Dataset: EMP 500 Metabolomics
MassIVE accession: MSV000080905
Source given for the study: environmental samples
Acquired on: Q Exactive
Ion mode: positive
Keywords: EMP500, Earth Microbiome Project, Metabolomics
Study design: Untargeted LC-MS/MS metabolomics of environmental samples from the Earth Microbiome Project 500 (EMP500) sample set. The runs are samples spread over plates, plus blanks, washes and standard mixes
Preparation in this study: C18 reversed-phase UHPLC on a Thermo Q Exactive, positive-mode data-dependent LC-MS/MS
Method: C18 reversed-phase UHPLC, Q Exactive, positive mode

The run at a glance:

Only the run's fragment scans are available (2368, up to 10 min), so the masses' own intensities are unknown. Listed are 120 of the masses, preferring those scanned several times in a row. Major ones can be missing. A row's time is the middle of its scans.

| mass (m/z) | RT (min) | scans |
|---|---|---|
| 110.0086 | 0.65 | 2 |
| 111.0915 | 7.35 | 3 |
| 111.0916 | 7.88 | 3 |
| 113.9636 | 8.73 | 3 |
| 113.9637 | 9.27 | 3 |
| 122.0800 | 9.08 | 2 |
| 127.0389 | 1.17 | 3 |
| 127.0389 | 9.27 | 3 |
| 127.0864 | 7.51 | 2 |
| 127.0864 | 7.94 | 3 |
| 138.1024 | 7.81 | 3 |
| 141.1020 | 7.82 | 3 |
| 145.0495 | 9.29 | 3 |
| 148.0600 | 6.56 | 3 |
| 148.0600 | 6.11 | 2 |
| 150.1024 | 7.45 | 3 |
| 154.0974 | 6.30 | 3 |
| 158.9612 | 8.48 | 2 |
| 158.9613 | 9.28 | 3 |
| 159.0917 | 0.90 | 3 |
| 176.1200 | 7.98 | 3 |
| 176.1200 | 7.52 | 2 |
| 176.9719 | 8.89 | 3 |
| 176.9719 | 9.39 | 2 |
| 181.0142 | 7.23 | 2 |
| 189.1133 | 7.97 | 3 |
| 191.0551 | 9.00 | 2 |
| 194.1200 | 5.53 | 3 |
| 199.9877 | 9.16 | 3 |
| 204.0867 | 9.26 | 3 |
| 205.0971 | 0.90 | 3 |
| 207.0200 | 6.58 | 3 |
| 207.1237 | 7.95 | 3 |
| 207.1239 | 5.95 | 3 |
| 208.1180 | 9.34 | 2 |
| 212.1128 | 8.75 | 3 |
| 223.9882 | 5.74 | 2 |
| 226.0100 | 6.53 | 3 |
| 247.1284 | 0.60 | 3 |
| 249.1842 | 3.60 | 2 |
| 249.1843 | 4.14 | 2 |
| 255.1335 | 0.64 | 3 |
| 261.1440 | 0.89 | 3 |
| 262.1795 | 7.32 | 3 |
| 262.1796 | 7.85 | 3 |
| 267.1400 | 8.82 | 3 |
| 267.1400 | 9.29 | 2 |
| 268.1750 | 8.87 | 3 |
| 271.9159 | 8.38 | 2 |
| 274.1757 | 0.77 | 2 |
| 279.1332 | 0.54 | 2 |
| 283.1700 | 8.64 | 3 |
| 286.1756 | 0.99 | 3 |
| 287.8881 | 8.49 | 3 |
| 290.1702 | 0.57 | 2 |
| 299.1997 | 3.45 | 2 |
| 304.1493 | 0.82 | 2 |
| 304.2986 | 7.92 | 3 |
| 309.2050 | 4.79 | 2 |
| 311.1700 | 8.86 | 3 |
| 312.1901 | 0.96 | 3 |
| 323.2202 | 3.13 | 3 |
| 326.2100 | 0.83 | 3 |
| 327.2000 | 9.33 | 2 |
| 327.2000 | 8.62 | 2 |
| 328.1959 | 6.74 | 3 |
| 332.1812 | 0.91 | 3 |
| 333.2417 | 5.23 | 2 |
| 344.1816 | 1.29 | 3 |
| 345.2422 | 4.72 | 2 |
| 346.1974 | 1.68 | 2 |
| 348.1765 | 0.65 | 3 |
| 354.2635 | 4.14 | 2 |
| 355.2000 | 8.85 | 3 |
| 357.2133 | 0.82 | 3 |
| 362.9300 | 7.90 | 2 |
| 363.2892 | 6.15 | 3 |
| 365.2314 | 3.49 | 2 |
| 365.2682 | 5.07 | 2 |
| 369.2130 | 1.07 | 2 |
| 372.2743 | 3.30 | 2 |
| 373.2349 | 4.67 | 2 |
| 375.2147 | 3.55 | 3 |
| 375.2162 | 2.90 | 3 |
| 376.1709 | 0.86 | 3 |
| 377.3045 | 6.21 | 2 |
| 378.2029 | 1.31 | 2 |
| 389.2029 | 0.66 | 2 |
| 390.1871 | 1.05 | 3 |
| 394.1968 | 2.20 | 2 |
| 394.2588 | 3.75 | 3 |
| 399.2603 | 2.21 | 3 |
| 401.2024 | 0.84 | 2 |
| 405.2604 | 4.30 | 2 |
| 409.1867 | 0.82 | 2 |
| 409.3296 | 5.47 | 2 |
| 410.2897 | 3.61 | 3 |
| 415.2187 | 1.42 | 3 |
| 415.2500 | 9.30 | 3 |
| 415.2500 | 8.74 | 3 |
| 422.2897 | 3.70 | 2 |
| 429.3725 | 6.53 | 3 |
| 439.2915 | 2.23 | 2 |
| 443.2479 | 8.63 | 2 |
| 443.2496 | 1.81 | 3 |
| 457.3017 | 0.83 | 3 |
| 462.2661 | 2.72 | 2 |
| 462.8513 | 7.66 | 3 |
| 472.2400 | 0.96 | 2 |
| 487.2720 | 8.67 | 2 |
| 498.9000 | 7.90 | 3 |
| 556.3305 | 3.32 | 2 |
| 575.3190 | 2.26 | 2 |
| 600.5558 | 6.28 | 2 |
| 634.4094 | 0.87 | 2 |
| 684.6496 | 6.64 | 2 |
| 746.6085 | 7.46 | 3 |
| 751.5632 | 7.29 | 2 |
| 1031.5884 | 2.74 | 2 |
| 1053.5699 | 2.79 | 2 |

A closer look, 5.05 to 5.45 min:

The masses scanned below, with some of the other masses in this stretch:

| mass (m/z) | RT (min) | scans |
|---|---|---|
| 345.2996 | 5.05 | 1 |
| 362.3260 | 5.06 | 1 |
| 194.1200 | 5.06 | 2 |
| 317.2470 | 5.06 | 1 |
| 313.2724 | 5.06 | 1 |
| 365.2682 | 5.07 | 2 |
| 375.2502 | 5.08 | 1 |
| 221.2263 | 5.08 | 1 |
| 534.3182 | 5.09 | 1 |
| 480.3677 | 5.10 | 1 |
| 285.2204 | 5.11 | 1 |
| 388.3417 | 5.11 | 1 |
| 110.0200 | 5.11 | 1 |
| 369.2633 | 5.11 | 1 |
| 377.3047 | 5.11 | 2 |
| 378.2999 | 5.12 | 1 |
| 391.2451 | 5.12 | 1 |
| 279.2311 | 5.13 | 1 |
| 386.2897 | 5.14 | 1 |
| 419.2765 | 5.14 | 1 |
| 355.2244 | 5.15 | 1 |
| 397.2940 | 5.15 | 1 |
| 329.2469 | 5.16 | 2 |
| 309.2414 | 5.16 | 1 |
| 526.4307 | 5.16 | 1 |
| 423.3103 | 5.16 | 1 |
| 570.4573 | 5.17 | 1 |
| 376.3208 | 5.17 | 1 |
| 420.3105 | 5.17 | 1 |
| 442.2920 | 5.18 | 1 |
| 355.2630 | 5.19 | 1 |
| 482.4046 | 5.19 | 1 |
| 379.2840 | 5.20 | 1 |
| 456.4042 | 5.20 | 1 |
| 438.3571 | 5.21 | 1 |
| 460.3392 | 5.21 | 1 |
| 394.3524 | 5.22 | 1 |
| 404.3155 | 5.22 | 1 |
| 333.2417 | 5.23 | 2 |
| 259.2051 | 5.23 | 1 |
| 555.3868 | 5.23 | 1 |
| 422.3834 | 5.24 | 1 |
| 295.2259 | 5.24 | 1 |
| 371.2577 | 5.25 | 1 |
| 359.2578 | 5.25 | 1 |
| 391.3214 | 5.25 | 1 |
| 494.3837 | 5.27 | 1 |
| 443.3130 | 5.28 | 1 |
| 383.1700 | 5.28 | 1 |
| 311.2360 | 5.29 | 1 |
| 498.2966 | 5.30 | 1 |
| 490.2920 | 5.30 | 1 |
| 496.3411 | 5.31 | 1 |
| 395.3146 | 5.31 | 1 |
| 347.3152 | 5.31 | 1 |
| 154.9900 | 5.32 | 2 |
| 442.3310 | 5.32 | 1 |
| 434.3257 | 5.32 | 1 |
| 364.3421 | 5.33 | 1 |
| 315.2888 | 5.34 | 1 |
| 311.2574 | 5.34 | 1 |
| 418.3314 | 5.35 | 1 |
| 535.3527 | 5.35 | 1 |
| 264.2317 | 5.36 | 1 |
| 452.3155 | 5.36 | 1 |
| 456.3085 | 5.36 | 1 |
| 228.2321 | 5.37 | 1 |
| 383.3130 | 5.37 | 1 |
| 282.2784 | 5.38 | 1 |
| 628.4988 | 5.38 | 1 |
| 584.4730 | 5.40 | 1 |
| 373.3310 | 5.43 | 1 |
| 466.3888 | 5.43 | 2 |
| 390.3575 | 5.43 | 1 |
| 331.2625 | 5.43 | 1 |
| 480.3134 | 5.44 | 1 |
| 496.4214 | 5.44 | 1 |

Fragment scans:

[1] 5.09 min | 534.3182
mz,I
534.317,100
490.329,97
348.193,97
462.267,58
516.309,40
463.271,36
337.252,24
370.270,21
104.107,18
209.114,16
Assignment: C31H45NNaO5+; most likely C31H45NO5 as [M+Na]+. No structure assigned. This ion alone may not settle the call.
Annotated peaks:
534.317 C31H45NNaO5+ precursor
516.309 C31H43NNaO4+
490.329 C30H45NNaO3+
370.270 C22H37NNaO2+
348.193 C21H27NNaO2+
337.252 C24H33O+
209.114 C10H18NaO3+
104.107 C5H14NO+

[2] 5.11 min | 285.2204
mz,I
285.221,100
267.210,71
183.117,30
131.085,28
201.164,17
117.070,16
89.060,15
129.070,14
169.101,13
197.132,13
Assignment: Ion formula C20H29O+; adduct and structure open.
Annotated peaks:
285.221 C20H29O+ precursor
267.210 C20H27+
201.164 C15H21+
197.132 C15H17+
183.117 C14H15+
169.101 C13H13+
131.085 C10H11+
129.070 C10H9+
117.070 C9H9+

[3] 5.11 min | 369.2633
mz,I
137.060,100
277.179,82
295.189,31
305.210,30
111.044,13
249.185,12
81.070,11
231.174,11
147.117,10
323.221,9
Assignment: C21H37O5+; most likely C21H36O5 as [M+H]+. No structure assigned. A better scan would help confirm this.
Annotated peaks:
323.221 C19H31O4+
305.210 C19H29O3+
295.189 C17H27O4+
249.185 C16H25O2+
147.117 C11H15+
137.060 C8H9O2+
111.044 C6H7O2+
81.070 C6H9+

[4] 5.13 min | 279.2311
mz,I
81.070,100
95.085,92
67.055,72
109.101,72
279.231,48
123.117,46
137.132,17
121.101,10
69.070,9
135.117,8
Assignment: Ion formula C18H31O2+; adduct and structure open. Likely class: Fatty Acyls.
Annotated peaks:
279.231 C18H31O2+ precursor
137.132 C10H17+
135.117 C10H15+
123.117 C9H15+
121.101 C9H13+
109.101 C8H13+
95.085 C7H11+
81.070 C6H9+
69.070 C5H9+
67.055 C5H7+

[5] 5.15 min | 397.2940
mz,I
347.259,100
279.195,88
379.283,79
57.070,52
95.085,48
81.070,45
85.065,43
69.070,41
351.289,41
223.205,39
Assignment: Ion formula C23H41O5+; adduct and structure open.
Annotated peaks:
379.283 C23H39O4+
351.289 C22H39O3+
347.259 C22H35O3+
279.195 C17H27O3+
223.205 C15H27O+
95.085 C7H11+
85.065 C5H9O+
81.070 C6H9+
69.070 C5H9+
57.070 C4H9+

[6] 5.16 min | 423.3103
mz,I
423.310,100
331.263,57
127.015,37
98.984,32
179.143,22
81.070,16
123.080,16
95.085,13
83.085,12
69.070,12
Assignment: C25H43O5+; most likely C25H42O5 as [M+H]+. No structure assigned.
Annotated peaks:
423.310 C25H43O5+ precursor
331.263 C22H35O2+
179.143 C12H19O+
123.080 C8H11O+
95.085 C7H11+
83.085 C6H11+
81.070 C6H9+
69.070 C5H9+
Ranked candidates for C25H42O5 [M+H]+:
CCCCCc1oc(C=CCCCCCCCCC(=O)OCC(O)CO)c(C)c1C (in silico), p=16%
none of these, p=84%

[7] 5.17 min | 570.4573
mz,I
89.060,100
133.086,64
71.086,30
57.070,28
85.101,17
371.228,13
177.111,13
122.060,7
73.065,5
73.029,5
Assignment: Tentatively CCCCCCCCCCCCCOCCOCCOCCOCCOCCOCCOCCOCCO or a related isomer (C29H60O9, [M+NH4]+). Likely class: Organooxygen compounds.
Annotated peaks:
371.228 C16H35O9+
177.111 C8H17O4+
133.086 C6H13O3+
89.060 C4H9O2+
85.101 C6H13+
73.065 C4H9O+
73.029 C3H5O2+
71.086 C5H11+
57.070 C4H9+

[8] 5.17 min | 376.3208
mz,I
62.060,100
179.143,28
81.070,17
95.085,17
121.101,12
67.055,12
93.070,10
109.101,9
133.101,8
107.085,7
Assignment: Lipid: NAE 22:4 (C24H41NO2, [M+H]+). Double-bond position and branching are not determined.
Annotated peaks:
179.143 C12H19O+
133.101 C10H13+
121.101 C9H13+
109.101 C8H13+
107.085 C8H11+
95.085 C7H11+
93.070 C7H9+
81.070 C6H9+
67.055 C5H7+
62.060 C2H8NO+

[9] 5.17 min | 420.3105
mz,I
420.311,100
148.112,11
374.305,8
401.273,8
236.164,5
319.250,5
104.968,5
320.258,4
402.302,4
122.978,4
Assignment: Ion formula probably C25H42NO4+.
Annotated peaks:
420.311 C25H42NO4+ precursor
374.305 C24H40NO2+
320.258 C20H34NO2+
319.250 C20H33NO2+•
236.164 C14H22NO2+
148.112 C10H14N+

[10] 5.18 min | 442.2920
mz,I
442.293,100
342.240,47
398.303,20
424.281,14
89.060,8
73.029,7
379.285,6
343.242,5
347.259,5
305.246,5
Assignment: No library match. Candidate ion formulas, none certain: C20H45NO7P+ 0.72; C25H41NNaO4+ 0.10. The first would be C20H44NO7P as [M+H]+. If C20H45NO7P+: fragments: 424.281 C20H43NO6P+, 398.303 C19H45NO5P+, 342.240 C15H37NO5P+, 89.060 C4H9O2+, 73.029 C3H5O2+. Precursor loses H2O to 424.281, CO2 to 398.303.

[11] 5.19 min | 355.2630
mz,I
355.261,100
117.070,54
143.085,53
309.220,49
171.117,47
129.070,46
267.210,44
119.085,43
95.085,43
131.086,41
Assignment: C24H35O2+; most likely C24H36O3 as [M+H-H2O]+. No structure assigned. Likely class: Fatty Acyls.
Annotated peaks:
355.261 C24H35O2+ precursor
309.220 C22H29O+
267.210 C20H27+
171.117 C13H15+
143.085 C11H11+
131.086 C10H11+
129.070 C10H9+
119.085 C9H11+
117.070 C9H9+
95.085 C7H11+

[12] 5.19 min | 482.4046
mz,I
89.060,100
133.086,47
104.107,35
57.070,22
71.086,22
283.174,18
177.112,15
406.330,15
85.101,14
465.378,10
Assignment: Ion formula probably C25H56NO7+.
Annotated peaks:
465.378 C25H53O7+
283.174 C12H27O7+
85.101 C6H13+
71.086 C5H11+
57.070 C4H9+

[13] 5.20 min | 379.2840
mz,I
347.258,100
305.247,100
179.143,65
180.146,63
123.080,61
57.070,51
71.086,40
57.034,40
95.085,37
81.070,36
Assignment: Ion formula probably C23H39O4+.
Annotated peaks:
347.258 C22H35O3+
305.247 C20H33O2+
179.143 C12H19O+
123.080 C8H11O+
95.085 C7H11+
81.070 C6H9+
71.086 C5H11+
57.070 C4H9+
57.034 C3H5O+

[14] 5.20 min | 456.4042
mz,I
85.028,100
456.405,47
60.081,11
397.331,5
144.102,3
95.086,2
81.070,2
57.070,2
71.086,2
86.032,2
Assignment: Fragments are those of a acylcarnitine. Mass fits CAR 20:0, C27H53NO4, as [M+H]+.
Annotated peaks:
456.405 C27H54NO4+ precursor
397.331 C24H45O4+
85.028 C4H5O2+
60.081 C3H10N+

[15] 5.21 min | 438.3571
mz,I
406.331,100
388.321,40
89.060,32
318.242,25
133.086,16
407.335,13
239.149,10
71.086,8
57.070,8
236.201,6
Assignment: C26H48NO4+; most likely C26H47NO4 as [M+H]+. No structure assigned.
Annotated peaks:
406.331 C25H44NO3+
388.321 C25H42NO2+
236.201 C15H26NO+
71.086 C5H11+
57.070 C4H9+

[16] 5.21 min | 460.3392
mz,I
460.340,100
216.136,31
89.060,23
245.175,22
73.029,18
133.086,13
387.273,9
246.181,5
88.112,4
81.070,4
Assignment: Comes out with scan 15, and the two masses fit one molecule, C26H47NO4, as [M+H]+ there and [M+Na]+ here. From this scan alone: C28H46NO4+; most likely C28H42O4 as [M+NH4]+. No structure assigned. A better scan would help confirm this.
Annotated peaks:
460.340 C28H46NO4+ precursor
245.175 C13H25O4+
81.070 C6H9+
73.029 C3H5O2+

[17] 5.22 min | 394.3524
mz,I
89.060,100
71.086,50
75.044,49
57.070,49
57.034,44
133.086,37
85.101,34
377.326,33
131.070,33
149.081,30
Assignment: Tentatively 3-(2-methoxy-3-tetradecoxypropoxy)propane-1,2-diol, CCCCCCCCCCCCCCOCC(COCC(O)CO)OC or a related isomer (C21H44O5, [M+NH4]+).
Annotated peaks:
377.326 C21H45O5+
149.081 C6H13O4+
131.070 C6H11O3+
85.101 C6H13+
75.044 C3H7O2+
71.086 C5H11+
57.070 C4H9+
57.034 C3H5O+
Ranked candidates for C21H44O5 [M+NH4]+:
3-(2-methoxy-3-tetradecoxypropoxy)propane-1,2-diol, CCCCCCCCCCCCCCOCC(COCC(O)CO)OC, p=35%
3-(1-methoxy-3-tetradecoxypropan-2-yl)oxypropane-1,2-diol, CCCCCCCCCCCCCCOCC(COC)OCC(O)CO, p=11%
3-(2-hydroxy-3-tetradecoxypropoxy)-2-methoxypropan-1-ol, CCCCCCCCCCCCCCOCC(O)COCC(CO)OC, p=3%
none of these, p=51%

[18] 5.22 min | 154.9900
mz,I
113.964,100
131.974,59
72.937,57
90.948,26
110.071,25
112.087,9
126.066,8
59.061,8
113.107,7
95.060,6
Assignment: Reads as inorganic or metal-containing ion.

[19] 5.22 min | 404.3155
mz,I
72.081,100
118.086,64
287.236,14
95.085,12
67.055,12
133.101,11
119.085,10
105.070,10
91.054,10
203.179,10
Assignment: C25H42NO3+; most likely C25H41NO3 as [M+H]+. No structure assigned. Likely class: Carboxylic acids and derivatives.
Annotated peaks:
287.236 C20H31O+
203.179 C15H23+
133.101 C10H13+
119.085 C9H11+
118.086 C5H12NO2+
105.070 C8H9+
95.085 C7H11+
91.054 C7H7+
72.081 C4H10N+
67.055 C5H7+

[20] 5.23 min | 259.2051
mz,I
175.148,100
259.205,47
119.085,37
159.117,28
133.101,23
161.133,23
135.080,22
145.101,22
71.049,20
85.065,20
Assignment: Ion formula C18H27O+; adduct and structure open. Likely class: Prenol lipids.
Annotated peaks:
259.205 C18H27O+ precursor
175.148 C13H19+
161.133 C12H17+
159.117 C12H15+
145.101 C11H13+
135.080 C9H11O+
133.101 C10H13+
119.085 C9H11+
85.065 C5H9O+
71.049 C4H7O+

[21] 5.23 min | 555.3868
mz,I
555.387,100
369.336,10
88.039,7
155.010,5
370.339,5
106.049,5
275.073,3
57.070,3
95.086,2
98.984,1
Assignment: C29H56NaO8+; most likely C29H56O8 as [M+Na]+. No structure assigned. This ion alone may not settle the call.
Annotated peaks:
555.387 C29H56NaO8+ precursor
369.336 C23H45O3+
275.073 C9H16NaO8+
95.086 C7H11+
57.070 C4H9+

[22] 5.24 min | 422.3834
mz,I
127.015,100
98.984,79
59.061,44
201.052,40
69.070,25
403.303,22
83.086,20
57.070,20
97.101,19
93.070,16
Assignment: Ion formula C23H52NO5+; adduct and structure open. A better scan would help confirm this.

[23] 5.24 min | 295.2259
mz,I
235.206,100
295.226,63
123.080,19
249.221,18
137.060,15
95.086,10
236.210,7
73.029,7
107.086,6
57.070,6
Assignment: Ion formula C18H31O3+; adduct and structure open.
Annotated peaks:
295.226 C18H31O3+ precursor
249.221 C17H29O+
235.206 C16H27O+
137.060 C8H9O2+
123.080 C8H11O+
107.086 C8H11+
95.086 C7H11+
73.029 C3H5O2+
57.070 C4H9+

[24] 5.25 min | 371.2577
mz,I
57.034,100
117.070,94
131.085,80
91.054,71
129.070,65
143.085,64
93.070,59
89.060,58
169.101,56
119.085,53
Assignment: Ion formula C24H35O3+; adduct and structure open.
Annotated peaks:
169.101 C13H13+
143.085 C11H11+
131.085 C10H11+
129.070 C10H9+
119.085 C9H11+
117.070 C9H9+
93.070 C7H9+
91.054 C7H7+
57.034 C3H5O+

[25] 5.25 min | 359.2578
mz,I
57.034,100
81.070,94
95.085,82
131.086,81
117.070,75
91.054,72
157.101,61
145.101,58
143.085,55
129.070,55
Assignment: Ion formula C23H35O3+; adduct and structure open.
Annotated peaks:
157.101 C12H13+
145.101 C11H13+
143.085 C11H11+
131.086 C10H11+
129.070 C10H9+
117.070 C9H9+
95.085 C7H11+
91.054 C7H7+
81.070 C6H9+
57.034 C3H5O+

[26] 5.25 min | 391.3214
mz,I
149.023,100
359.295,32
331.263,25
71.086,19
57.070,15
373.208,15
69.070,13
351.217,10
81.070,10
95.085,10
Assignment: Ion formula probably C25H43O3+. A better scan would help confirm this.

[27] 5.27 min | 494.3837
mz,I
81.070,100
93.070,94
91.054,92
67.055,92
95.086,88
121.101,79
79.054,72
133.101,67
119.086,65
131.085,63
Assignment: Ion formula probably C29H52NO5+.
Annotated peaks:
133.101 C10H13+
131.085 C10H11+
121.101 C9H13+
119.086 C9H11+
95.086 C7H11+
93.070 C7H9+
91.054 C7H7+
81.070 C6H9+
79.054 C6H7+
67.055 C5H7+

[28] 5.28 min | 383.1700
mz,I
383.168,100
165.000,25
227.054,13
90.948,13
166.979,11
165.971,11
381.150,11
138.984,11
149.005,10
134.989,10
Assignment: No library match. No confident formula.

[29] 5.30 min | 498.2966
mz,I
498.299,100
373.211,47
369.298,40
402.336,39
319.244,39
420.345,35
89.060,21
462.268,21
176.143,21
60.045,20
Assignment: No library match. No confident formula. By mass alone: 89.060 C4H9O2+, 60.045 C2H6NO+. Commonly read as 89.060 (polyethylene glycol unit), though other structures fit.

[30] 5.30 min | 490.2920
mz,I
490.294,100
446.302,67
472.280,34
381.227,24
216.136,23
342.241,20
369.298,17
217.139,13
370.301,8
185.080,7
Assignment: C24H45NO7P+ fits the precursor's mass; [M+H]+ of C24H44NO7P. Structure not assigned.
Annotated peaks:
490.294 C24H45NO7P+ precursor
472.280 C24H43NO6P+
446.302 C23H45NO5P+
369.298 C22H41O4+
185.080 C9H13O4+

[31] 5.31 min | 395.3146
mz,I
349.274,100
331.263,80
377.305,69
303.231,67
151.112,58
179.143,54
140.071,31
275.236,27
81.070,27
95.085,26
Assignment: Ion formula C24H43O4+; adduct and structure open.
Annotated peaks:
377.305 C24H41O3+
349.274 C22H37O3+
331.263 C22H35O2+
275.236 C19H31O+
179.143 C12H19O+
151.112 C10H15O+
95.085 C7H11+
81.070 C6H9+

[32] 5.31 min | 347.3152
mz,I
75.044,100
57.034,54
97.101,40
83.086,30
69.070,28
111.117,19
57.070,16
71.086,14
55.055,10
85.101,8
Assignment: C20H43O4+; most likely C20H42O4 as [M+H]+. No structure assigned.
Annotated peaks:
111.117 C8H15+
97.101 C7H13+
85.101 C6H13+
83.086 C6H11+
75.044 C3H7O2+
71.086 C5H11+
69.070 C5H9+
57.070 C4H9+
57.034 C3H5O+
55.055 C4H7+
Ranked candidates for C20H42O4 [M+H]+:
3-(2-hydroxyheptadecoxy)propane-1,2-diol, CCCCCCCCCCCCCCCC(O)COCC(O)CO, p=5%
1-O-(2R-methoxy-hexadecyl)-glycerol, CCCCCCCCCCCCCCC(COCC(O)CO)OC, p=5%
none of these, p=90%

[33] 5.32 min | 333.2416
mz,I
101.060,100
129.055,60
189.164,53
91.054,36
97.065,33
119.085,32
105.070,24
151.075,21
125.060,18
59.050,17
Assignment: Ion formula C21H33O3+; adduct and structure open.
Annotated peaks:
189.164 C14H21+
151.075 C9H11O2+
129.055 C6H9O3+
125.060 C7H9O2+
119.085 C9H11+
105.070 C8H9+
101.060 C5H9O2+
97.065 C6H9O+
91.054 C7H7+
59.050 C3H7O+

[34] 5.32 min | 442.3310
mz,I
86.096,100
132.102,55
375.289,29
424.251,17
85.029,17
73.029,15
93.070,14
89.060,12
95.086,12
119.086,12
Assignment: C28H44NO3+; most likely C28H43NO3 as [M+H]+. No structure assigned.
Annotated peaks:
375.289 C24H39O3+
132.102 C6H14NO2+
119.086 C9H11+
95.086 C7H11+
93.070 C7H9+
86.096 C5H12N+
85.029 C4H5O2+
73.029 C3H5O2+

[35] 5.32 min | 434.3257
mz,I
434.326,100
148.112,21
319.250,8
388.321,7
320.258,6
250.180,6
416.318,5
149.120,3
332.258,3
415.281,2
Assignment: Ion formula C26H44NO4+; adduct and structure open.
Annotated peaks:
434.326 C26H44NO4+ precursor
416.318 C26H42NO3+
388.321 C25H42NO2+
332.258 C21H34NO2+
320.258 C20H34NO2+
319.250 C20H33NO2+•
250.180 C15H24NO2+
149.120 C10H15N+•
148.112 C10H14N+

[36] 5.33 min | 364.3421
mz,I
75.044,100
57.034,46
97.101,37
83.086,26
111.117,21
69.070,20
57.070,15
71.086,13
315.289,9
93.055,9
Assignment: Elutes with scan 32, and the two masses fit one molecule, C20H42O4, as [M+H]+ there and [M+NH4]+ here. Tentatively 1-O-(2R-methoxy-hexadecyl)-glycerol, CCCCCCCCCCCCCCC(COCC(O)CO)OC or a related isomer (C20H42O4, [M+NH4]+).
Annotated peaks:
315.289 C19H39O3+
111.117 C8H15+
97.101 C7H13+
93.055 C3H9O3+
83.086 C6H11+
75.044 C3H7O2+
71.086 C5H11+
69.070 C5H9+
57.070 C4H9+
57.034 C3H5O+

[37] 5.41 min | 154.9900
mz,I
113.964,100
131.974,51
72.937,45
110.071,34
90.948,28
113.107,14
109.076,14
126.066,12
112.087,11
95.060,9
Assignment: Reads as iron adduct ion (FeC4H7N2O+).

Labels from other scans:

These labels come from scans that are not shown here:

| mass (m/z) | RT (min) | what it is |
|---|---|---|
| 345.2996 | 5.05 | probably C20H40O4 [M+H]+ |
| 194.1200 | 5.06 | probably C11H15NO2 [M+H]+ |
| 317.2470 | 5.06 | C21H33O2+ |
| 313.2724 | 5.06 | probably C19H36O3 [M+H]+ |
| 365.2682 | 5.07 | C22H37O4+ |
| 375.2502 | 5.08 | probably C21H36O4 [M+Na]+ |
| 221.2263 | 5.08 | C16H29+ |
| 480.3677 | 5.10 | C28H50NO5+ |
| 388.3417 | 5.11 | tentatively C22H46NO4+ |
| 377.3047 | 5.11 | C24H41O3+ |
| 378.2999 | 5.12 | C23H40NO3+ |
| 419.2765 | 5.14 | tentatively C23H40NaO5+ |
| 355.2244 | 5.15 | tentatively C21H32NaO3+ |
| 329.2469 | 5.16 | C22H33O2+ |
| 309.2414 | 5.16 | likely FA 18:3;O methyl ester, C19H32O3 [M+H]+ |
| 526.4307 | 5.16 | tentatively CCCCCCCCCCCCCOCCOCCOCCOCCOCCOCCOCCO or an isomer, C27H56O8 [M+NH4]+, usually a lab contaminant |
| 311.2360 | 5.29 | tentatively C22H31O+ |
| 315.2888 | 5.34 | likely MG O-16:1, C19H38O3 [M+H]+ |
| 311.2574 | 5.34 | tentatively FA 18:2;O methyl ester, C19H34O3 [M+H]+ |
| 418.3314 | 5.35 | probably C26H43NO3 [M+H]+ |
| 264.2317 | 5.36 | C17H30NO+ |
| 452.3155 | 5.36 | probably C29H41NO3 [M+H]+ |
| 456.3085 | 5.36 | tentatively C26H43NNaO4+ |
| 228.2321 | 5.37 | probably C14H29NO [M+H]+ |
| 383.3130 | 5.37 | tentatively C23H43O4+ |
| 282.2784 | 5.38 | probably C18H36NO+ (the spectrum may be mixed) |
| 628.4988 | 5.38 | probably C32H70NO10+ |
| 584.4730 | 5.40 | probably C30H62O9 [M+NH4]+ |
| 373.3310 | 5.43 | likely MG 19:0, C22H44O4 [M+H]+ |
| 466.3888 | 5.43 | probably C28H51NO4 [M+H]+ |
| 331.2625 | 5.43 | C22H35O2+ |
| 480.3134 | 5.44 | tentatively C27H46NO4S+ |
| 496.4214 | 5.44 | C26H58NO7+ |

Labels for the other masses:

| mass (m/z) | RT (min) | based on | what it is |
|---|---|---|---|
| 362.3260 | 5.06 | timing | probably [M+NH4]+ of the molecule that gives 345.2996 (C20H40O4) |
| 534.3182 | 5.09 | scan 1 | probably C31H45NO5 [M+Na]+ |
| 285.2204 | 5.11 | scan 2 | C20H29O+ |
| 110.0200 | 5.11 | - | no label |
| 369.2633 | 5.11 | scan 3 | probably C21H36O5 [M+H]+ |
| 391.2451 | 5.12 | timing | probably [M+Na]+ of the molecule that gives 369.2633 (C21H36O5) |
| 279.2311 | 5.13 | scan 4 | C18H31O2+ |
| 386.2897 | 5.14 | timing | probably [M+NH4]+ of the molecule that gives 369.2633 (C21H36O5) |
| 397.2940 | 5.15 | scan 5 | C23H41O5+ |
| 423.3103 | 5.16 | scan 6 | probably C25H42O5 [M+H]+ |
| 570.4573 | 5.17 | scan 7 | tentatively CCCCCCCCCCCCCOCCOCCOCCOCCOCCOCCOCCOCCO or an isomer, C29H60O9 [M+NH4]+, usually a lab contaminant |
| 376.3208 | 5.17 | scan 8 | NAE 22:4, C24H41NO2 [M+H]+ |
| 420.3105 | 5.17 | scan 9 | tentatively C25H42NO4+ |
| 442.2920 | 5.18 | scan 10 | no label |
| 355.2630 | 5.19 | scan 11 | probably C24H36O3 [M+H-H2O]+ |
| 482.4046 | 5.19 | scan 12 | tentatively C25H56NO7+ |
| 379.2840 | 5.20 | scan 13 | tentatively C23H39O4+ |
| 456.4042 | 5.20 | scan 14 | CAR 20:0, C27H53NO4 [M+H]+ |
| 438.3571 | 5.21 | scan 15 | probably C26H47NO4 [M+H]+ |
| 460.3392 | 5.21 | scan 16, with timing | probably C28H42O4 [M+NH4]+, though it may just be [M+Na]+ of the molecule that gives 438.3571 (C26H47NO4) |
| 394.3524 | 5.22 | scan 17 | tentatively 3-(2-methoxy-3-tetradecoxypropoxy)propane-1,2-diol or an isomer, C21H44O5 [M+NH4]+ |
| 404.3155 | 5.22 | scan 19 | probably C25H41NO3 [M+H]+ |
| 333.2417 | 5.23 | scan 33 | C21H33O3+ |
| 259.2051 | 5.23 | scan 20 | C18H27O+ |
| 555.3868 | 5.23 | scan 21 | probably C29H56O8 [M+Na]+ |
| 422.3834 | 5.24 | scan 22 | probably C23H52NO5+ |
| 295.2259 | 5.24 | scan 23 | C18H31O3+ |
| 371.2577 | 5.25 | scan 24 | C24H35O3+ |
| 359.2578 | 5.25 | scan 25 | C23H35O3+ |
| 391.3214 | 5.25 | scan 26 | tentatively C25H43O3+ |
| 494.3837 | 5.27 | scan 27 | tentatively C29H52NO5+ |
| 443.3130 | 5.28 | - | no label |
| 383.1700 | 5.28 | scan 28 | no label |
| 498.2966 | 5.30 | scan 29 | no label |
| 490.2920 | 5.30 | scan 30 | probably C24H44NO7P [M+H]+ |
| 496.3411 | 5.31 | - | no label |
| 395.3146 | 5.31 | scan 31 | C24H43O4+ |
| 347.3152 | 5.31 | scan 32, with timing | probably [M+H]+ of the molecule that gives 364.3421 (tentatively 1-O-(2R-methoxy-hexadecyl)-glycerol or an isomer) |
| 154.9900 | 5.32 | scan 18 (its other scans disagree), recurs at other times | probably an inorganic or metal-containing ion (perhaps background, or a peak's tail) |
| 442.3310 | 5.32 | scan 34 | probably C28H43NO3 [M+H]+ |
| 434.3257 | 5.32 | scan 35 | C26H44NO4+ |
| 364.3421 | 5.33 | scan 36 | tentatively 1-O-(2R-methoxy-hexadecyl)-glycerol or an isomer, C20H42O4 [M+NH4]+ |
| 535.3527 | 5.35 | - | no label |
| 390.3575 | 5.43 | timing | probably [M+NH4]+ of the molecule that gives 373.3310 (likely MG 19:0) |

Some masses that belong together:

- At 5.05 min, 2 masses probably come from one molecule, C20H40O4: 345.2996 [M+H]+ and 362.3260 [M+NH4]+.
- At 5.11 min, 3 masses probably come from one molecule, C21H36O5: 369.2633 [M+H]+, 391.2451 [M+Na]+ and 386.2897 [M+NH4]+.
- At 5.33 min, 2 masses probably come from one molecule, tentatively 1-O-(2R-methoxy-hexadecyl)-glycerol or an isomer (C20H42O4): 364.3421 [M+NH4]+ and 347.3152 [M+H]+.
- At 5.43 min, 2 masses probably come from one molecule, likely MG 19:0 (C22H44O4): 373.3310 [M+H]+ and 390.3575 [M+NH4]+.